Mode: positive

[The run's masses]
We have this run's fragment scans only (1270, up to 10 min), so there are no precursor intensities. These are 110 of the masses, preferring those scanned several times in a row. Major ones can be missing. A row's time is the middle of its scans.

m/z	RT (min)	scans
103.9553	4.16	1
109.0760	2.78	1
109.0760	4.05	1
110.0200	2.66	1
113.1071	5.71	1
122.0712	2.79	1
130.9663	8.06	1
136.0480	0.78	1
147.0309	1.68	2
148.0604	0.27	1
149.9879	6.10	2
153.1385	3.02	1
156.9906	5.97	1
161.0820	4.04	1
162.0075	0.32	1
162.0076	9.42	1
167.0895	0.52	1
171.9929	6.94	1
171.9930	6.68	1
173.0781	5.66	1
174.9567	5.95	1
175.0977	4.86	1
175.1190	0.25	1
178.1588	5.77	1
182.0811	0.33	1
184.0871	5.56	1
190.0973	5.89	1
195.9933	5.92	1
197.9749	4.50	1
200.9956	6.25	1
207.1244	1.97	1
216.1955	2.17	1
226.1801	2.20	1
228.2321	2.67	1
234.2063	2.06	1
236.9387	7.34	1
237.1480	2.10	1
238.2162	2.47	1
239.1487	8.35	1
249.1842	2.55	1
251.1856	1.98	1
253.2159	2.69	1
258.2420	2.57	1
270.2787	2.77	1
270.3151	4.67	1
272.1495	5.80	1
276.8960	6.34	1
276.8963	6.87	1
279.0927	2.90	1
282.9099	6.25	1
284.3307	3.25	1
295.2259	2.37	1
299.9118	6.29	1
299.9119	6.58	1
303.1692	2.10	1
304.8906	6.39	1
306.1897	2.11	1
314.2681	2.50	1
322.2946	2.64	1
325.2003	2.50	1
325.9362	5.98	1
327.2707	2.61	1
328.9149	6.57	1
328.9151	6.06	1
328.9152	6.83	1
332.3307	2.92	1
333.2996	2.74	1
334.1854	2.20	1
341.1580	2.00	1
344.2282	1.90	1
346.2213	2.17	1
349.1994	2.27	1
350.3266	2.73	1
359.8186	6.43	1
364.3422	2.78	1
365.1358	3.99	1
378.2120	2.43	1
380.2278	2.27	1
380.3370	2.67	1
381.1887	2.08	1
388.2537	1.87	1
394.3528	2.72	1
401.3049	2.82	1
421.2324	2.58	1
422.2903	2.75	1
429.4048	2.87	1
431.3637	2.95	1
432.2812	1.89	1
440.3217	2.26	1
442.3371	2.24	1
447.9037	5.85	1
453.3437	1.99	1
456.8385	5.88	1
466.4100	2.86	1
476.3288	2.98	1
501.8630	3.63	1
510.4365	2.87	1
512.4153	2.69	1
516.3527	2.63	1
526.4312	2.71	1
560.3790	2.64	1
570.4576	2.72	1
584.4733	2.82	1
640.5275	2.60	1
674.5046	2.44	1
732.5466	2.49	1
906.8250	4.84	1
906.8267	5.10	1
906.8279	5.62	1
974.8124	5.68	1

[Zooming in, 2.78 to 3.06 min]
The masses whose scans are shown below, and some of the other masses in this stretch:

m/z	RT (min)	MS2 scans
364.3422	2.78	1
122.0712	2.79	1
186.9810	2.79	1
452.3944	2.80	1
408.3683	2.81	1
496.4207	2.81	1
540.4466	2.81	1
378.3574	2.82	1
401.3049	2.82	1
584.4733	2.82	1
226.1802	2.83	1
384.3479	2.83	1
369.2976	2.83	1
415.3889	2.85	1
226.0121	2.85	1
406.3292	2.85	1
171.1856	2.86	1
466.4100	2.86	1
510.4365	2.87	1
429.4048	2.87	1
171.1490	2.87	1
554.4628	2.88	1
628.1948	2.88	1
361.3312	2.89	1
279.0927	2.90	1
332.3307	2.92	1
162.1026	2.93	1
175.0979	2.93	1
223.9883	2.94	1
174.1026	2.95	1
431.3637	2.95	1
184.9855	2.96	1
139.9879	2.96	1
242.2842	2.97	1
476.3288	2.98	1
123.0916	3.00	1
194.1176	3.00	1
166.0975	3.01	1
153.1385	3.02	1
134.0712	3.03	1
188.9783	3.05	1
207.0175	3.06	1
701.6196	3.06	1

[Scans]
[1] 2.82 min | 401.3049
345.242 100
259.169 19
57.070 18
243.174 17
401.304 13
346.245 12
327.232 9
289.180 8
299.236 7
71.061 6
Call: Likely formula C26H40O3 ([M+H]+, ion C26H41O3+). (p = 0.87).
Assigned peaks: 401.304: precursor; 345.242: C22H33O3+; 327.232: C22H31O2+; 299.236: C21H31O+; 289.180: C18H25O3+; 259.169: C17H23O2+; 243.174: C17H23O+; 57.070: C4H9+

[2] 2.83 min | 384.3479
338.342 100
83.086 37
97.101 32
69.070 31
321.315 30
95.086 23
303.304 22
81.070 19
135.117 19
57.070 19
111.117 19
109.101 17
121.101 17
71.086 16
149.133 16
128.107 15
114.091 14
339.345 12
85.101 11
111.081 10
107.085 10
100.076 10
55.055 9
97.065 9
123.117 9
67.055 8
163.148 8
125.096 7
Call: Likely formula C23H45NO3 ([M+H]+, ion C23H46NO3+). (p = 0.98).
Assigned peaks: 338.342: C22H44NO+; 321.315: C22H41O+; 303.304: C22H39+; 163.148: C12H19+; 149.133: C11H17+; 135.117: C10H15+; 128.107: C7H14NO+; 125.096: C8H13O+; 123.117: C9H15+; 121.101: C9H13+; 114.091: C6H12NO+; 111.117: C8H15+; 111.081: C7H11O+; 109.101: C8H13+; 107.085: C8H11+; 100.076: C5H10NO+; 97.101: C7H13+; 97.065: C6H9O+; 95.086: C7H11+; 85.101: C6H13+; 83.086: C6H11+; 81.070: C6H9+; 71.086: C5H11+; 69.070: C5H9+; 67.055: C5H7+; 57.070: C4H9+; 55.055: C4H7+

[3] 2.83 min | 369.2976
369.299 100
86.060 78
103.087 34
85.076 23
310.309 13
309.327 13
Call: Ion formula C20H42NaO4+; adduct and structure open. This ion alone may not settle the call. Much of the strong signal is not assigned to this ion.

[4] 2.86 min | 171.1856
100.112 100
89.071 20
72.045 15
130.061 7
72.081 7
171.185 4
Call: Likely formula C10H22N2 ([M+H]+, ion C10H23N2+). (p = 0.90).
Assigned peaks: 171.185: precursor; 100.112: C6H14N+; 72.081: C4H10N+

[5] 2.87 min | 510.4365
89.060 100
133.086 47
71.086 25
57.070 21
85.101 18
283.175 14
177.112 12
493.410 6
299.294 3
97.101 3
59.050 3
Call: [M+NH4]+ of C27H56O7; a weak lead is CCCCCCCCCCCCCCCOCCOCCOCCOCCOCCOCCO or something close to it. (p = 0.53). Class: Organooxygen compounds.
Assigned peaks: 493.410: C27H57O7+; 283.175: C12H27O7+; 85.101: C6H13+; 71.086: C5H11+; 57.070: C4H9+
Possible structures for C27H56O7 [M+NH4]+ (probability): CCCCCCCCCCCCCCCOCCOCCOCCOCCOCCOCCO, p=38%; other, p=62%

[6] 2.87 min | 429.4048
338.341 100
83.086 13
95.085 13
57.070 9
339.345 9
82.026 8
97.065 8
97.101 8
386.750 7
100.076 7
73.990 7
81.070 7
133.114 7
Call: Ion formula C25H53N2O3+; adduct and structure open. This scan alone may not settle the call. (p = 0.94).
Assigned peaks: 338.341: C22H44NO+; 100.076: C5H10NO+; 97.101: C7H13+; 97.065: C6H9O+; 95.085: C7H11+; 83.086: C6H11+; 81.070: C6H9+; 57.070: C4H9+

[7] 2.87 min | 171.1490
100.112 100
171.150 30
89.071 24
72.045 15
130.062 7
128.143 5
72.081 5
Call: Likely formula C9H18N2O ([M+H]+, ion C9H19N2O+). (p = 0.90).
Assigned peaks: 171.150: precursor; 128.143: C8H18N+; 100.112: C6H14N+; 89.071: C3H9N2O+; 72.081: C4H10N+; 72.045: C3H6NO+

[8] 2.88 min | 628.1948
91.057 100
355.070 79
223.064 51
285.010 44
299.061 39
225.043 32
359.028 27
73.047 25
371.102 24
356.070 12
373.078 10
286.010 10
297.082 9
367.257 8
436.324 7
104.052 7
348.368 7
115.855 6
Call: Reads as siloxane background ion. (p = 0.95)

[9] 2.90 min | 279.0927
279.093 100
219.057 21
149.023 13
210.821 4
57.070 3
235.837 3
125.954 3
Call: Ion formula C18H16OP+; adduct and structure open.

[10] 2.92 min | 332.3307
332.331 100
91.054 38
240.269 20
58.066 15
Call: [M]+ of C23H42N: Benzyl-dimethyl-tetradecylammonium, CCCCCCCCCCCCCC[N+](C)(C)Cc1ccccc1, or an isomer much like it. (p = 0.97). Class: Benzene and substituted derivatives.
Assigned peaks: 332.331: precursor; 240.269: C16H34N+; 91.054: C7H7+; 58.066: C3H8N+

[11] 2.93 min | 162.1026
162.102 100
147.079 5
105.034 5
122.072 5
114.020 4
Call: Likely formula C9H11N3 ([M+H]+, ion C9H12N3+). (p = 0.94).
Assigned peaks: 162.102: precursor; 147.079: C8H9N3+•; 122.072: C6H8N3+
Possible structures for C9H11N3 [M+H]+ (probability): CC1(C)C2=NC=CN1C=NC=C2, p=37%; 4-methyl-3-methylidene-1,2-dihydropyrido[3,4-b]pyrazine, C=C1CNc2ccncc2N1C, p=24%; 5,6-dimethyl-1H-benzimidazol-2-amine, Cc1cc2nc(N)[nH]c2cc1C, p=14%; other, p=25%

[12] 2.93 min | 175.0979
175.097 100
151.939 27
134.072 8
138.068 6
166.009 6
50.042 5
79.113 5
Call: Best ion formula, uncertain: C9H11N4+. This ion alone may not settle the call.

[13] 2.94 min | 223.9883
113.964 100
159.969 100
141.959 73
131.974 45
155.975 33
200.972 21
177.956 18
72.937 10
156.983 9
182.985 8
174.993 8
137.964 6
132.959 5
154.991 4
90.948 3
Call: Reads as inorganic or metal-containing ion. (p = 0.80)

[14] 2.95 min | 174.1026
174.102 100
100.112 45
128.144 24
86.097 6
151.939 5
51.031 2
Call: Ion formula C10H12N3+; adduct and structure open. This scan alone may not settle the call.

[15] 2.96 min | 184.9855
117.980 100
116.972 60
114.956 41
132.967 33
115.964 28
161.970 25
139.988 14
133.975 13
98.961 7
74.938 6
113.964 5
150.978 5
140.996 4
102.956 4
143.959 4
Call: Reads as inorganic or metal-containing ion. (p = 0.80)

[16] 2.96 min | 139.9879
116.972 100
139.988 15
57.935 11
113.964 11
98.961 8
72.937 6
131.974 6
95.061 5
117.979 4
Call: Reads as inorganic or metal-containing ion. (p = 0.80)

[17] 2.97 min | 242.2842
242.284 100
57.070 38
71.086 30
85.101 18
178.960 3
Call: Ion formula C16H36N+; adduct and structure open. (p = 1.00). Class: Organonitrogen compounds.
Assigned peaks: 242.284: precursor; 85.101: C6H13+; 71.086: C5H11+; 57.070: C4H9+

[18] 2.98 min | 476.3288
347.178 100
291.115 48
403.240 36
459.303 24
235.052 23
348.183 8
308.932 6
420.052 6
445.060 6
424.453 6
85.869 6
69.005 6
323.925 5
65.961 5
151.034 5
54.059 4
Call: Best ion formula, uncertain: C28H47NO3P+. (p = 0.81). Class: Benzene and substituted derivatives.
Assigned peaks: 459.303: C28H44O3P+; 403.240: C24H36O3P+; 347.178: C20H28O3P+; 291.115: C16H20O3P+; 235.052: C12H12O3P+
Possible structures for C28H43O3P [M+NH4]+ (probability): bis(2,4-ditert-butylphenyl) hydrogen phosphite, CC(C)(C)c1ccc(OP(O)Oc2ccc(C(C)(C)C)cc2C(C)(C)C)c(C(C)(C)C)c1, p=54%; other, p=46%

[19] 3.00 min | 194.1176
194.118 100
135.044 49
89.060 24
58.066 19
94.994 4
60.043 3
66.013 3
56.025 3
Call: Ion formula C11H16NO2+; adduct and structure open. (p = 0.99).
Assigned peaks: 194.118: precursor; 135.044: C8H7O2+; 58.066: C3H8N+
Possible structures (probability): (3-carboxyphenyl)methyl-trimethylazanium, C[N+](C)(C)Cc1cccc(C(=O)O)c1 as [M]+, p=22%; (4-carboxyphenyl)methyl-trimethylazanium, C[N+](C)(C)Cc1ccc(C(=O)O)cc1 as [M]+, p=17%; 1,3-Benzodioxolylbutanamine, CCC(N)Cc1ccc2c(c1)OCO2 as [M+H]+, p=11%; C[N+](C)(C)CC(=O)c1ccc(O)cc1 as [M]+ (in silico), p=3%; other, p=47%

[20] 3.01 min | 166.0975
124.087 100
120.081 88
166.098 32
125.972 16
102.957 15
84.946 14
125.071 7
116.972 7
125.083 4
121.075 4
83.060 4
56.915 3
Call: Likely formula C8H11N3O ([M+H]+, ion C8H12N3O+).

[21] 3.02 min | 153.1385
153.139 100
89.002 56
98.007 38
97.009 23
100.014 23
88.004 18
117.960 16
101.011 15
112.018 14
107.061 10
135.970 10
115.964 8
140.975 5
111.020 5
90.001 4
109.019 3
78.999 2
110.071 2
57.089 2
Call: Best ion formula, uncertain: C9H17N2+. This ion alone may not settle the call. Much of the strong signal is not assigned to this ion.

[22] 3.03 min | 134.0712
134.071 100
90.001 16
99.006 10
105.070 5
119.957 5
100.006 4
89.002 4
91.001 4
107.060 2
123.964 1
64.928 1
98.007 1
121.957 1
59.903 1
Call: Best ion formula, uncertain: C7H8N3+. This scan alone may not settle the call.

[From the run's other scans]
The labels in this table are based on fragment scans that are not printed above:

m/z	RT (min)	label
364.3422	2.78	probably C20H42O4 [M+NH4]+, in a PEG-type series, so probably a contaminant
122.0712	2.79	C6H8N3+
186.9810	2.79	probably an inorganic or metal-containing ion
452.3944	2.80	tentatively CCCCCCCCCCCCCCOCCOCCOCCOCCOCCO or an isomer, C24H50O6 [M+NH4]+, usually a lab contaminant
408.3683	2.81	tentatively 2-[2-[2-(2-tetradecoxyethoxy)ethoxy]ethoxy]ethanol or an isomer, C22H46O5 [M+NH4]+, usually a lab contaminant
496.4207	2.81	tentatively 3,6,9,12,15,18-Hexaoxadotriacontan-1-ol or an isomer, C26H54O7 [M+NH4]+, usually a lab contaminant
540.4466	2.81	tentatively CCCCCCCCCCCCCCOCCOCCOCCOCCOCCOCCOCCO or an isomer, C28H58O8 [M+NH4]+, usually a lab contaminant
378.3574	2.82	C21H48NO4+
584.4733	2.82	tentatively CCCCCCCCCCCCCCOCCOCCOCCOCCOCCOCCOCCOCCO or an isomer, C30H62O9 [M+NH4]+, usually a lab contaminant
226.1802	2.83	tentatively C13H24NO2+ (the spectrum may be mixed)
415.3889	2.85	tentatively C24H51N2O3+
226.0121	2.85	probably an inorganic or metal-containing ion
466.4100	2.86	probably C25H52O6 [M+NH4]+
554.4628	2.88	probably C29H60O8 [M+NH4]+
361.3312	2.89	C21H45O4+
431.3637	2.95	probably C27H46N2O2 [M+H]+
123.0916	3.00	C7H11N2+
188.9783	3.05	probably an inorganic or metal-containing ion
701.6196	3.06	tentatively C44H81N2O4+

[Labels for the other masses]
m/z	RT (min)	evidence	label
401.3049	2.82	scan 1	probably C26H40O3 [M+H]+
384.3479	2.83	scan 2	probably C23H45NO3 [M+H]+
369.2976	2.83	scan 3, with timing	probably [M+Na]+ of the molecule that gives 364.3422 (C20H42O4), in a PEG-type series, so probably a contaminant
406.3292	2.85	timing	probably [M+Na]+ of the molecule that gives 384.3479 (C23H45NO3)
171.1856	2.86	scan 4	probably C10H22N2 [M+H]+
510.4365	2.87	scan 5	tentatively CCCCCCCCCCCCCCCOCCOCCOCCOCCOCCOCCO or an isomer, C27H56O7 [M+NH4]+, usually a lab contaminant
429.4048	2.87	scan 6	probably C25H53N2O3+
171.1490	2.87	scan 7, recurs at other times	probably C9H18N2O [M+H]+ (perhaps background, or a peak's tail)
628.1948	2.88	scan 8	probably a siloxane background ion
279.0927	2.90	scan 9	probably C18H16OP+
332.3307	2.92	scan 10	Benzyl-dimethyl-tetradecylammonium or an isomer, C23H42N [M]+, usually a lab contaminant
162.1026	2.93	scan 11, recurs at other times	probably C9H11N3 [M+H]+ (perhaps background, or a peak's tail)
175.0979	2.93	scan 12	tentatively C9H11N4+
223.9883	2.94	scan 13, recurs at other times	probably an inorganic or metal-containing ion (perhaps background, or a peak's tail)
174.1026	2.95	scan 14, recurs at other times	probably C10H12N3+ (perhaps background, or a peak's tail)
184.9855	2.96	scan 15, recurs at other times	probably an inorganic or metal-containing ion (perhaps background, or a peak's tail)
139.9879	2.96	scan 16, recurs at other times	probably an inorganic or metal-containing ion (perhaps background, or a peak's tail)
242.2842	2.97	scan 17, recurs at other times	C16H36N+ (perhaps background, or a peak's tail)
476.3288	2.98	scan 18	tentatively C28H47NO3P+
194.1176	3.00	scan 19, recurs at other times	C11H16NO2+ (perhaps background, or a peak's tail)
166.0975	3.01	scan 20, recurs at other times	probably C8H11N3O [M+H]+ (perhaps background, or a peak's tail)
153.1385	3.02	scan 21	tentatively C9H17N2+ (the spectrum may be mixed)
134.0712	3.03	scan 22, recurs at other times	tentatively C7H8N3+ (perhaps background, or a peak's tail)
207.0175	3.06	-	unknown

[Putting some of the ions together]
- At 2.78 min, 2 masses probably come from one molecule, C20H42O4, in a PEG-type series, so probably a contaminant: 364.3422 [M+NH4]+ and 369.2976 [M+Na]+.
- At 2.83 min, 2 masses probably come from one molecule, C23H45NO3: 384.3479 [M+H]+ and 406.3292 [M+Na]+.